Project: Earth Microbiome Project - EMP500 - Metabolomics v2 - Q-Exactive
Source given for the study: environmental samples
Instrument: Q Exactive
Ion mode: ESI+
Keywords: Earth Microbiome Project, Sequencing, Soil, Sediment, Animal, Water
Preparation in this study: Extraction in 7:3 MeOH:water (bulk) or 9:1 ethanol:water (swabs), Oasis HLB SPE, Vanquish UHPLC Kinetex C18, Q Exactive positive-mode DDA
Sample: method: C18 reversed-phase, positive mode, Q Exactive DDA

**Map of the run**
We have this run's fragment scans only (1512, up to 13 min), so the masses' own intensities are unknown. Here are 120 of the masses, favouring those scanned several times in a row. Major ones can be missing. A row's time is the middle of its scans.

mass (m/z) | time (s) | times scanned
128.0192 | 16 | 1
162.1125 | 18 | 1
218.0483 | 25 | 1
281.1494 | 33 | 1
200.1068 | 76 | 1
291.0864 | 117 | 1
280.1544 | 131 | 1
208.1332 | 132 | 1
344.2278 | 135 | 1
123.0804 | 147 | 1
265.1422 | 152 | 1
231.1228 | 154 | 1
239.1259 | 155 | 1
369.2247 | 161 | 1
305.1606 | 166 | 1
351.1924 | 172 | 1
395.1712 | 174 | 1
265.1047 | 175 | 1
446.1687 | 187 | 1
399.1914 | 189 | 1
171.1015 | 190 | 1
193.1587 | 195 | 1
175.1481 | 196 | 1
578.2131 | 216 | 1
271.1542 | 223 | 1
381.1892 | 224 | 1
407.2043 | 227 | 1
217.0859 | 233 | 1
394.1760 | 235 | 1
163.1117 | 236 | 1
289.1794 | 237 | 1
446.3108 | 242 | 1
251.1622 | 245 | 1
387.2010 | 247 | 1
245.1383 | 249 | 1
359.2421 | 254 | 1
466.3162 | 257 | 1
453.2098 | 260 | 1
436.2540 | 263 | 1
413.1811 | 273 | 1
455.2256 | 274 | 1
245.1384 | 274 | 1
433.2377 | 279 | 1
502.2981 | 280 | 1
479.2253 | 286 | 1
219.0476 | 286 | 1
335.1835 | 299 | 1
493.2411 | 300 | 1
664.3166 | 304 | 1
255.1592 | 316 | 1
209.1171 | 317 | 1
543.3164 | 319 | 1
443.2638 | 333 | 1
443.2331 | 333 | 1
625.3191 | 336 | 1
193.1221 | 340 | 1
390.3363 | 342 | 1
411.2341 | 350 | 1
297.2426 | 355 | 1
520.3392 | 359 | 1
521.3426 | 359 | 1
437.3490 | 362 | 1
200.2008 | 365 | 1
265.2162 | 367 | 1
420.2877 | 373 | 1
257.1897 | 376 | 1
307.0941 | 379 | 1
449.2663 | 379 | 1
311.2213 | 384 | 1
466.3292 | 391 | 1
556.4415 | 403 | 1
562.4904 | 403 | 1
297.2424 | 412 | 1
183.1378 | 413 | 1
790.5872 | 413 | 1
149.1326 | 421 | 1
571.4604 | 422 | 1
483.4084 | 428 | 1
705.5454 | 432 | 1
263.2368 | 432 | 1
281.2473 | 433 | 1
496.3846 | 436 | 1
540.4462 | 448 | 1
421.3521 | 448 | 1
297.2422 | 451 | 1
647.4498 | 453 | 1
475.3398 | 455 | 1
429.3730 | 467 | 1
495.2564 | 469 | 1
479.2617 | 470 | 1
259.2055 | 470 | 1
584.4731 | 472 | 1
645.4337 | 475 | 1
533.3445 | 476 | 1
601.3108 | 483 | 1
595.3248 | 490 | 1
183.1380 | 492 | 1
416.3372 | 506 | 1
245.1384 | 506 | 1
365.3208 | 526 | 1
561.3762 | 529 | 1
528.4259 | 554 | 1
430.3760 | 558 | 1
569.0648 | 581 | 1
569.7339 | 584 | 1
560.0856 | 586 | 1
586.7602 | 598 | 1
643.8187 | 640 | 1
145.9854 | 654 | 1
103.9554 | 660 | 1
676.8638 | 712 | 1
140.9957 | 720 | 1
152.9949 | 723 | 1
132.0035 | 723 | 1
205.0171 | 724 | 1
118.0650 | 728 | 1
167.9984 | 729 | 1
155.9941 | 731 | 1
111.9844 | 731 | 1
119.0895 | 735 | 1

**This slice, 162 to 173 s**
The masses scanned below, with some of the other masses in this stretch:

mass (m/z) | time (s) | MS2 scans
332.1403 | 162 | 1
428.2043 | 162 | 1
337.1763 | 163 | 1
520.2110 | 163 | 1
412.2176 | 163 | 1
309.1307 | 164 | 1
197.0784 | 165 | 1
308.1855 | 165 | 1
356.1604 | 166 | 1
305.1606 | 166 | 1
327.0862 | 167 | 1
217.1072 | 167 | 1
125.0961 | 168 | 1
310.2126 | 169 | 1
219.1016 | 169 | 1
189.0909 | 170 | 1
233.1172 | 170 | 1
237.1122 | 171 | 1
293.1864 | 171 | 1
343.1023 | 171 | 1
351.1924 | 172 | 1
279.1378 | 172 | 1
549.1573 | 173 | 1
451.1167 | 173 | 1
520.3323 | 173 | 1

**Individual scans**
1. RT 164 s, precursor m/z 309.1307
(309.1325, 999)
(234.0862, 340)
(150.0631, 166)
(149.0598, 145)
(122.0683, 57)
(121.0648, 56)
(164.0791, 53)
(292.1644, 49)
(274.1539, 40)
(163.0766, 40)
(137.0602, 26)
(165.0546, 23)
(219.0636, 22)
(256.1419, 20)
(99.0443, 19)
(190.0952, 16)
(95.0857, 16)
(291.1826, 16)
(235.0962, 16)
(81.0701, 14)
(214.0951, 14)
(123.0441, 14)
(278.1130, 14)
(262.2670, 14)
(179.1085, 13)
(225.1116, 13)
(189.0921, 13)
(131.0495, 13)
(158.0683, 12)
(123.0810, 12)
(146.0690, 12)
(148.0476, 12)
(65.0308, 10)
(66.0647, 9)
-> Ion C14H22NaO6+, likely [M+Na]+ of C14H22O6; structure open. A better scan would help confirm this. Confidence 0.92.
Chance of each structure for C14H22O6 [M+Na]+: COc1cc(CCCO)cc(OC)c1OC(CO)CO 45%; none of these 55%
Annotated peaks: 309.1325 = C14H22NaO6+ (precursor); 235.0962 = C13H15O4+; 234.0862 = C11H15NaO4+•; 219.0636 = C10H12NaO4+ (C4H10O2 lost); 165.0546 = C9H9O3+; 149.0598 = C9H9O2+; 137.0602 = C8H9O2+; 123.0441 = C7H7O2+; 121.0648 = C8H9O+; 99.0443 = C5H7O2+; 95.0857 = C7H11+; 81.0701 = C6H9+

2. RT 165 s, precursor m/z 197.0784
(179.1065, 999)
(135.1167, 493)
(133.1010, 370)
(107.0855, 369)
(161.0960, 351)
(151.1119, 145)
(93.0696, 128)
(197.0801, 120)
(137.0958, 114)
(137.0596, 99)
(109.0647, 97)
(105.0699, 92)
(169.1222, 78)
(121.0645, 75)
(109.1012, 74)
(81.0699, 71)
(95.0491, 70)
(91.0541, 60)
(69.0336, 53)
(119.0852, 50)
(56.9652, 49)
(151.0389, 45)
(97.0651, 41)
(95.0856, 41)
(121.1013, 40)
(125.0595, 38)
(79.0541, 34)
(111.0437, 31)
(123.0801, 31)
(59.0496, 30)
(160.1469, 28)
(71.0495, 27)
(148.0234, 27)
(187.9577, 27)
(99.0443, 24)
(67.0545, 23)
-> Ion formula probably C8H14NaO4+. Some main peaks are unassigned, so the spectrum may be mixed.

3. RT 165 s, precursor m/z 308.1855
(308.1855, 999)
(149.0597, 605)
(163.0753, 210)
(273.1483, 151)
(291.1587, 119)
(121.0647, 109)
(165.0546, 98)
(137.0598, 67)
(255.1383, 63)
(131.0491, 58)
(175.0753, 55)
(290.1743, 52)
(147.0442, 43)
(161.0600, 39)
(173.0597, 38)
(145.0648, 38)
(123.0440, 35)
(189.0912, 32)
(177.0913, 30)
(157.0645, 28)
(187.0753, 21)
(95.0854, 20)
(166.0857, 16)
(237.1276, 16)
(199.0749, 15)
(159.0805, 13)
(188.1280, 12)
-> The ion is C17H26NO4+. Confidence 0.99.
Annotated peaks: 308.1855 = C17H26NO4+ (precursor); 291.1587 = C17H23O4+ (NH3 lost); 290.1743 = C17H24NO3+ (H2O lost); 273.1483 = C17H21O3+ (H2O + NH3 lost); 255.1383 = C17H19O2+ (2 H2O + NH3 lost); 189.0912 = C12H13O2+; 177.0913 = C11H13O2+; 175.0753 = C11H11O2+; 165.0546 = C9H9O3+; 163.0753 = C10H11O2+; 161.0600 = C10H9O2+; 157.0645 = C11H9O+; 149.0597 = C9H9O2+; 147.0442 = C9H7O2+; 145.0648 = C10H9O+; 137.0598 = C8H9O2+; 131.0491 = C9H7O+; 123.0440 = C7H7O2+; 121.0647 = C8H9O+

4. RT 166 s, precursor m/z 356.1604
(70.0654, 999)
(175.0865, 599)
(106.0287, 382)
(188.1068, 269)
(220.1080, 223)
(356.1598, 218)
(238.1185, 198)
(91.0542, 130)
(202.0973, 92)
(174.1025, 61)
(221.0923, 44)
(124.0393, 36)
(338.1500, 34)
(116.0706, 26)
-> Ion C19H22N3O4+, likely [M+H]+ of C19H21N3O4; structure open. Confidence 0.99.
Annotated peaks: 356.1598 = C19H22N3O4+ (precursor); 238.1185 = C11H16N3O3+; 221.0923 = C11H13N2O3+; 220.1080 = C11H14N3O2+; 202.0973 = C11H12N3O+; 188.1068 = C12H14NO+; 175.0865 = C10H11N2O+; 174.1025 = C10H12N3+; 106.0287 = C6H4NO+; 91.0542 = C7H7+; 70.0654 = C4H8N+

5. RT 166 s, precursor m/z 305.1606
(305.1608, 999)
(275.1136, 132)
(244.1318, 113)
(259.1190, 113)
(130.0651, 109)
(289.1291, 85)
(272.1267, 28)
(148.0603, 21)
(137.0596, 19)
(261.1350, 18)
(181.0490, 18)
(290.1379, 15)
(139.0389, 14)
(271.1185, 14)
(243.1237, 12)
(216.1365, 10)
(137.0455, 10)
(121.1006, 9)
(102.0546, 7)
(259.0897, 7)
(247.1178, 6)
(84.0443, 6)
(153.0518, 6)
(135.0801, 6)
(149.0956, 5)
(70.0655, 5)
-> Ion C15H21N4O3+, likely [M+H]+ of C15H20N4O3; structure open. Confidence 0.92.
Chance of each structure for C15H20N4O3 [M+H]+: COc1cc(Cc2c(C)nc(N)nc2N)cc(OC)c1OC 20%; COc1cc(Nc2cc(N(C)C)ncn2)cc(OC)c1OC 6%; CNc1ncc(Cc2cc(OC)c(OC)c(OC)c2)c(N)n1 6%; none of these 68%
Annotated peaks: 305.1608 = C15H21N4O3+ (precursor); 290.1379 = C14H18N4O3+•; 289.1291 = C14H17N4O3+ (CH4 lost); 275.1136 = C13H15N4O3+ (C2H6 lost); 272.1267 = C14H16N4O2+•; 271.1185 = C14H15N4O2+; 261.1350 = C13H17N4O2+ (C2H4O lost); 259.1190 = C13H15N4O2+ (C2H6O lost); 244.1318 = C13H16N4O+•; 243.1237 = C13H15N4O+ (C2H6O2 lost); 181.0490 = C7H7N3O3+•; 149.0956 = C10H13O+; 139.0389 = C7H7O3+; 137.0596 = C8H9O2+; 137.0455 = C5H5N4O+; 135.0801 = C9H11O+; 130.0651 = C9H8N+; 121.1006 = C9H13+; 102.0546 = C4H8NO2+; 84.0443 = C4H6NO+

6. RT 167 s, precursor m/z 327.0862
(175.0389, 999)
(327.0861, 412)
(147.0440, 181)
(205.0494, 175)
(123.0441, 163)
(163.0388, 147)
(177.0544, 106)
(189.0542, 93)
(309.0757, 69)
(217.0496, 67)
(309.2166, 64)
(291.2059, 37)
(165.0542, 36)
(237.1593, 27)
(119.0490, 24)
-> The ion is C18H15O6+. Confidence 1.00. Likely class: Flavonoids.
Annotated peaks: 327.0861 = C18H15O6+ (precursor); 309.0757 = C18H13O5+ (H2O lost); 217.0496 = C12H9O4+; 205.0494 = C11H9O4+; 189.0542 = C11H9O3+; 177.0544 = C10H9O3+; 175.0389 = C10H7O3+; 163.0388 = C9H7O3+; 147.0440 = C9H7O2+; 123.0441 = C7H7O2+

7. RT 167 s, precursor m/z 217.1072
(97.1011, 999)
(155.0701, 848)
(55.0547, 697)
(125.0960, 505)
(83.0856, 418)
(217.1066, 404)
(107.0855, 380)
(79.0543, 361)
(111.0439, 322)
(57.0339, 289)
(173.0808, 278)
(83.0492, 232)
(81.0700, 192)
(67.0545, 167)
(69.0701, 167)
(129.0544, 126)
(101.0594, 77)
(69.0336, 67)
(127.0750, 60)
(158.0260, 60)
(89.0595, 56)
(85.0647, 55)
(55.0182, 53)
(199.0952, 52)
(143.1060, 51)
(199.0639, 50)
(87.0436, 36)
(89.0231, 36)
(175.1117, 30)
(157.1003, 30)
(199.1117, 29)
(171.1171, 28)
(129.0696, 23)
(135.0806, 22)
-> Ion formula probably C10H17O5+. Confidence 0.76.
Chance of each structure: Lactone G (AA-DEG), O=C1CCCCC(=O)OCCOCCO1 as [M+H]+ 9%; bis(2-hydroxyethyl) hexanedioate, O=C(CCCCC(=O)OCCO)OCCO as [M+H-H2O]+ 4%; none of these 87%
Annotated peaks: 217.1066 = C10H17O5+ (precursor); 173.0808 = C8H13O4+ (C2H4O lost); 155.0701 = C8H11O3+ (C2H6O2 lost); 143.1060 = C8H15O2+ (C2H2O3 lost); 129.0544 = C6H9O3+ (C4H8O2 lost); 127.0750 = C7H11O2+ (C3H6O3 lost); 125.0960 = C8H13O+ (C2H4O4 lost); 111.0439 = C6H7O2+; 107.0855 = C8H11+; 101.0594 = C5H9O2+; 97.1011 = C7H13+; 89.0595 = C4H9O2+; 85.0647 = C5H9O+; 83.0856 = C6H11+; 83.0492 = C5H7O+; 81.0700 = C6H9+; 79.0543 = C6H7+; 69.0701 = C5H9+; 69.0336 = C4H5O+; 67.0545 = C5H7+; 57.0339 = C3H5O+; 55.0547 = C4H7+; 55.0182 = C3H3O+

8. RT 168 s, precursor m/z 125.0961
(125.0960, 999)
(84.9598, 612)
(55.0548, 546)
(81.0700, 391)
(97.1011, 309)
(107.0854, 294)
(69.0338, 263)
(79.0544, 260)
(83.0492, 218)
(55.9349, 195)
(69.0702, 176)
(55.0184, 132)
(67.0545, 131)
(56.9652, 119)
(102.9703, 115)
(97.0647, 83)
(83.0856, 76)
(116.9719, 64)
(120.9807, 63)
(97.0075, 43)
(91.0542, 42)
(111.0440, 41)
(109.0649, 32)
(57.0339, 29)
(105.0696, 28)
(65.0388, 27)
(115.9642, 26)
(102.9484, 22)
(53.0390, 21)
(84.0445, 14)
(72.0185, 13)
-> Ion C8H13O+, likely [M+H]+ of C8H12O; structure open. Confidence 0.77.
Annotated peaks: 125.0960 = C8H13O+ (precursor); 109.0649 = C7H9O+ (CH4 lost); 107.0854 = C8H11+ (H2O lost); 97.1011 = C7H13+ (CO lost); 97.0647 = C6H9O+ (C2H4 lost); 91.0542 = C7H7+; 83.0856 = C6H11+ (C2H2O lost); 83.0492 = C5H7O+ (C3H6 lost); 81.0700 = C6H9+ (C2H4O lost); 79.0544 = C6H7+ (C2H6O lost); 69.0702 = C5H9+ (C3H4O lost); 69.0338 = C4H5O+ (C4H8 lost); 67.0545 = C5H7+ (C3H6O lost); 65.0388 = C5H5+ (C3H8O lost); 57.0339 = C3H5O+ (C5H8 lost); 55.0548 = C4H7+ (C4H6O lost); 55.0184 = C3H3O+ (C5H10 lost)

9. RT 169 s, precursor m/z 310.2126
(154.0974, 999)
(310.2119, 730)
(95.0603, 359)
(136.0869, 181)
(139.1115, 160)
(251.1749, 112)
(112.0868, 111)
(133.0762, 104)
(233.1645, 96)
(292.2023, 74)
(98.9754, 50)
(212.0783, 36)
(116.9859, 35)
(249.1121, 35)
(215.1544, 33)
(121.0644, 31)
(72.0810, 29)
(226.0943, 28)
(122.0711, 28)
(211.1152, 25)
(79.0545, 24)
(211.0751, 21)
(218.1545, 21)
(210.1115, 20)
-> Ion C16H28N3O3+, likely [M+H]+ of C16H27N3O3; structure open. Confidence 0.84.
Annotated peaks: 310.2119 = C16H28N3O3+ (precursor); 292.2023 = C16H26N3O2+ (H2O lost); 251.1749 = C14H23N2O2+ (C2H5NO lost); 233.1645 = C14H21N2O+ (C2H7NO2 lost); 154.0974 = C7H12N3O+; 139.1115 = C9H15O+; 136.0869 = C7H10N3+; 133.0762 = C8H9N2+; 112.0868 = C5H10N3+; 95.0603 = C5H7N2+

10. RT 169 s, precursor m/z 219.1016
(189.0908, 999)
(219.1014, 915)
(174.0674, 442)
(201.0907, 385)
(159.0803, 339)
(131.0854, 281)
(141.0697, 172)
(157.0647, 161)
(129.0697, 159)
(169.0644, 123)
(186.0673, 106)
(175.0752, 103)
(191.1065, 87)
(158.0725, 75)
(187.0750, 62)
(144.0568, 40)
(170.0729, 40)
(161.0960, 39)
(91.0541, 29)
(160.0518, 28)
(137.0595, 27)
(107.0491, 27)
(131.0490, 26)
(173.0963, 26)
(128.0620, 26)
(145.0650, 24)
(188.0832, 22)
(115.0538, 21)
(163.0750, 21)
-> The ion is C13H15O3+. Confidence 1.00.
Annotated peaks: 219.1014 = C13H15O3+ (precursor); 201.0907 = C13H13O2+ (H2O lost); 191.1065 = C12H15O2+ (CO lost); 189.0908 = C12H13O2+ (CH2O lost); 187.0750 = C12H11O2+ (CH4O lost); 186.0673 = C12H10O2+•; 175.0752 = C11H11O2+ (C2H4O lost); 174.0674 = C11H10O2+•; 169.0644 = C12H9O+; 159.0803 = C11H11O+ (C2H4O2 lost); 157.0647 = C11H9O+ (C2H6O2 lost); 141.0697 = C11H9+ (C2H6O3 lost); 131.0854 = C10H11+ (C3H4O3 lost); 129.0697 = C10H9+ (C3H6O3 lost)

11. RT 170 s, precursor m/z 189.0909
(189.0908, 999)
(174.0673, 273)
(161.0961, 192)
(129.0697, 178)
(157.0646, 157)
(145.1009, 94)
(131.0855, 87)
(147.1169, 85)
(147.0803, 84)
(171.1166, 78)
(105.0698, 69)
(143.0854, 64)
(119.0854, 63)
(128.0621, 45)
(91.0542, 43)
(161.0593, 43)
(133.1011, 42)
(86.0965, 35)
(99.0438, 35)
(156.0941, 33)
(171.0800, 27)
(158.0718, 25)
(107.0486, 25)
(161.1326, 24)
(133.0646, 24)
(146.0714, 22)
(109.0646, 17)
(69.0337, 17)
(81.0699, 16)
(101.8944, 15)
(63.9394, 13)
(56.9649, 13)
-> Level 4: C12H13O2+.
Annotated peaks: 189.0908 = C12H13O2+ (precursor); 174.0673 = C11H10O2+•; 171.0800 = C12H11O+ (H2O lost); 161.0961 = C11H13O+ (CO lost); 161.0593 = C10H9O2+ (C2H4 lost); 157.0646 = C11H9O+ (CH4O lost); 147.0803 = C10H11O+ (C2H2O lost); 145.1009 = C11H13+ (CO2 lost); 143.0854 = C11H11+ (CH2O2 lost); 133.1011 = C10H13+ (C2O2 lost); 133.0646 = C9H9O+ (C3H4O lost); 131.0855 = C10H11+ (C2H2O2 lost); 129.0697 = C10H9+ (C2H4O2 lost); 128.0621 = C10H8+•; 119.0854 = C9H11+ (C3H2O2 lost); 109.0646 = C7H9O+ (C5H4O lost); 107.0486 = C7H7O+ (C5H6O lost); 105.0698 = C8H9+ (C4H4O2 lost); 99.0438 = C5H7O2+ (C7H6 lost); 91.0542 = C7H7+ (C5H6O2 lost); 81.0699 = C6H9+; 69.0337 = C4H5O+

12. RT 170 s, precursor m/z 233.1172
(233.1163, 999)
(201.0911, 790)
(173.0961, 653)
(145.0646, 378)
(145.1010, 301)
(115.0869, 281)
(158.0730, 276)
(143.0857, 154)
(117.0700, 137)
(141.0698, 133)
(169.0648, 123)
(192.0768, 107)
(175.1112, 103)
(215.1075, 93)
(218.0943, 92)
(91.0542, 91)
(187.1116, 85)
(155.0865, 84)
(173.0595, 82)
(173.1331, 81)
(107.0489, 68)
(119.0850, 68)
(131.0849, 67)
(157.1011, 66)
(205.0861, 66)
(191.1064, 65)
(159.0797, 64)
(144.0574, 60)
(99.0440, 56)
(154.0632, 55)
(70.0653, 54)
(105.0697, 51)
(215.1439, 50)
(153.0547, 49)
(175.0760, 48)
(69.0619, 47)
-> The ion is C14H17O3+. Confidence 0.99.
Annotated peaks: 233.1163 = C14H17O3+ (precursor); 218.0943 = C13H14O3+•; 215.1075 = C14H15O2+ (H2O lost); 205.0861 = C12H13O3+ (C2H4 lost); 201.0911 = C13H13O2+ (CH4O lost); 191.1064 = C12H15O2+ (C2H2O lost); 187.1116 = C13H15O+ (CH2O2 lost); 175.1112 = C12H15O+ (C2H2O2 lost); 175.0760 = C11H11O2+ (C3H6O lost); 173.0961 = C12H13O+ (C2H4O2 lost); 173.0595 = C11H9O2+ (C3H8O lost); 169.0648 = C12H9O+; 159.0797 = C11H11O+ (C3H6O2 lost); 158.0730 = C11H10O+•; 157.1011 = C12H13+ (C2H4O3 lost); 153.0547 = C8H9O3+ (C6H8 lost); 145.1010 = C11H13+ (C3H4O3 lost); 145.0646 = C10H9O+ (C4H8O2 lost); 143.0857 = C11H11+ (C3H6O3 lost); 141.0698 = C11H9+ (C3H8O3 lost); 131.0849 = C10H11+; 119.0850 = C9H11+; 117.0700 = C9H9+; 107.0489 = C7H7O+; 105.0697 = C8H9+; 99.0440 = C5H7O2+; 91.0542 = C7H7+

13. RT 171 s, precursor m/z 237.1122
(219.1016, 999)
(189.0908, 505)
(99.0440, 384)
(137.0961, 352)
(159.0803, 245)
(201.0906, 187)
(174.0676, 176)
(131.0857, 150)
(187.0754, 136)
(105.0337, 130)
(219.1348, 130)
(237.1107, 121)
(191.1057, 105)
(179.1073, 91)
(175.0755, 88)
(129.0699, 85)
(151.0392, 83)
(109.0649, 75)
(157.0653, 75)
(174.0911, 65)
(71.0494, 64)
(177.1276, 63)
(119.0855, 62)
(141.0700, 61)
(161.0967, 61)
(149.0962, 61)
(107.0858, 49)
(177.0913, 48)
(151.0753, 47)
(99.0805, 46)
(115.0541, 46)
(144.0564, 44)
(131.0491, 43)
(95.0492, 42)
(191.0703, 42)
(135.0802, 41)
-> Ion C13H17O4+, likely [M+H]+ of C13H16O4; structure open. Confidence 0.72.
Annotated peaks: 237.1107 = C13H17O4+ (precursor); 219.1016 = C13H15O3+ (H2O lost); 201.0906 = C13H13O2+ (2 H2O lost); 191.1057 = C12H15O2+ (CH2O2 lost); 191.0703 = C11H11O3+ (C2H6O lost); 189.0908 = C12H13O2+ (CH4O2 lost); 187.0754 = C12H11O2+; 179.1073 = C11H15O2+ (C2H2O2 lost); 177.0913 = C11H13O2+ (C2H4O2 lost); 175.0755 = C11H11O2+ (C2H6O2 lost); 174.0676 = C11H10O2+•; 161.0967 = C11H13O+ (C2H4O3 lost); 159.0803 = C11H11O+ (C2H6O3 lost); 157.0653 = C11H9O+; 151.0753 = C9H11O2+ (C4H6O2 lost); 151.0392 = C8H7O3+ (C5H10O lost); 149.0962 = C10H13O+ (C3H4O3 lost); 141.0700 = C11H9+; 137.0961 = C9H13O+; 135.0802 = C9H11O+; 131.0857 = C10H11+; 131.0491 = C9H7O+; 129.0699 = C10H9+; 119.0855 = C9H11+; 115.0541 = C9H7+; 109.0649 = C7H9O+; 107.0858 = C8H11+; 105.0337 = C7H5O+; 99.0805 = C6H11O+; 99.0440 = C5H7O2+; 95.0492 = C6H7O+; 71.0494 = C4H7O+

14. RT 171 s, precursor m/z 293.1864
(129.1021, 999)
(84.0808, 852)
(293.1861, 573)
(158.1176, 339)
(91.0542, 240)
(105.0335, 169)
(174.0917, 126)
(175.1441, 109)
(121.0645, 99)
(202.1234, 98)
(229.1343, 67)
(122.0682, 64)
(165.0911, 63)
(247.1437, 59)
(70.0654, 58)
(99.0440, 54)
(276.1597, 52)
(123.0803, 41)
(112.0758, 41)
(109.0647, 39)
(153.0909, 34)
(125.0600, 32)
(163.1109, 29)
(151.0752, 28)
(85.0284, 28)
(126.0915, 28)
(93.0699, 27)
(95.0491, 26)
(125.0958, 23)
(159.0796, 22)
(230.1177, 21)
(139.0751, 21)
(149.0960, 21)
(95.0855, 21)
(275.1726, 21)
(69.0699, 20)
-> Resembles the [M+H]+ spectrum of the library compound (NCCCCC(NC(=O)Cc1ccccc1)C(=O)O, m/z 265.1547); the precursor differs by +C2H4. 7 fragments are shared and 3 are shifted. So [M+H]+ of C16H24N2O3. The link is tentative.
Annotated peaks: 293.1861 = C16H25N2O3+ (precursor); 276.1597 = C16H22NO3+ (NH3 lost); 247.1437 = C14H19N2O2+ (C2H6O lost); 229.1343 = C14H17N2O+; 202.1234 = C13H16NO+ (C3H9NO2 lost); 175.1441 = C8H19N2O2+; 158.1176 = C8H16NO2+; 129.1021 = C6H13N2O+; 112.0758 = C6H10NO+; 95.0855 = C7H11+; 91.0542 = C7H7+; 84.0808 = C5H10N+

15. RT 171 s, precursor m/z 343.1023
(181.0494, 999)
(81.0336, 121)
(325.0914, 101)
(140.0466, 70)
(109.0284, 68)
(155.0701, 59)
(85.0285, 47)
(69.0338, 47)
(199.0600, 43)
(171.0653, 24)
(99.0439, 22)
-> The ion is C15H19O9+. Confidence 1.00. Likely class: Tannins.
Annotated peaks: 325.0914 = C15H17O8+ (H2O lost); 199.0600 = C9H11O5+; 181.0494 = C9H9O4+; 155.0701 = C8H11O3+; 109.0284 = C6H5O2+; 85.0285 = C4H5O2+; 81.0336 = C5H5O+; 69.0338 = C4H5O+

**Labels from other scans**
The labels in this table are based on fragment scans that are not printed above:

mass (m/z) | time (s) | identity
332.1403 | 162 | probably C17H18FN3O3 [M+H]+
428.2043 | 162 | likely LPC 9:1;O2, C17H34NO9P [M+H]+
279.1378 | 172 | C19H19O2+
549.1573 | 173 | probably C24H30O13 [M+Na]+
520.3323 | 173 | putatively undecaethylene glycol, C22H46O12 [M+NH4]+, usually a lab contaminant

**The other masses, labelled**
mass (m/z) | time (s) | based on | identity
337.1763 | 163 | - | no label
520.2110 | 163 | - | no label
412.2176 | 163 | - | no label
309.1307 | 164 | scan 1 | probably C14H22O6 [M+Na]+
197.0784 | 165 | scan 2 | tentatively C8H14NaO4+ (the spectrum may be mixed)
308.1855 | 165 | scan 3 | C17H26NO4+
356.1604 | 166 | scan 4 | probably C19H21N3O4 [M+H]+
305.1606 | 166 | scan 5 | probably C15H20N4O3 [M+H]+
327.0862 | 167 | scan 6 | C18H15O6+
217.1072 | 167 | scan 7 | tentatively C10H17O5+
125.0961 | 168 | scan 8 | probably C8H12O [M+H]+
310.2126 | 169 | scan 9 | probably C16H27N3O3 [M+H]+
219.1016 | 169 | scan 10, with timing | probably [M+H-H2O]+ of the molecule that gives 237.1122 (C13H16O4)
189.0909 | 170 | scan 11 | C12H13O2+
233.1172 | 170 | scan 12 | C14H17O3+
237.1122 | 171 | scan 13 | probably C13H16O4 [M+H]+
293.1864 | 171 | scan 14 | probably C16H24N2O3 [M+H]+
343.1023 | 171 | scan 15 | C15H19O9+
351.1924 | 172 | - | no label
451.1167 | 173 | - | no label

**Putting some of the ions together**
- At 171 s, 2 masses probably come from one molecule, C13H16O4: 237.1122 [M+H]+ and 219.1016 [M+H-H2O]+.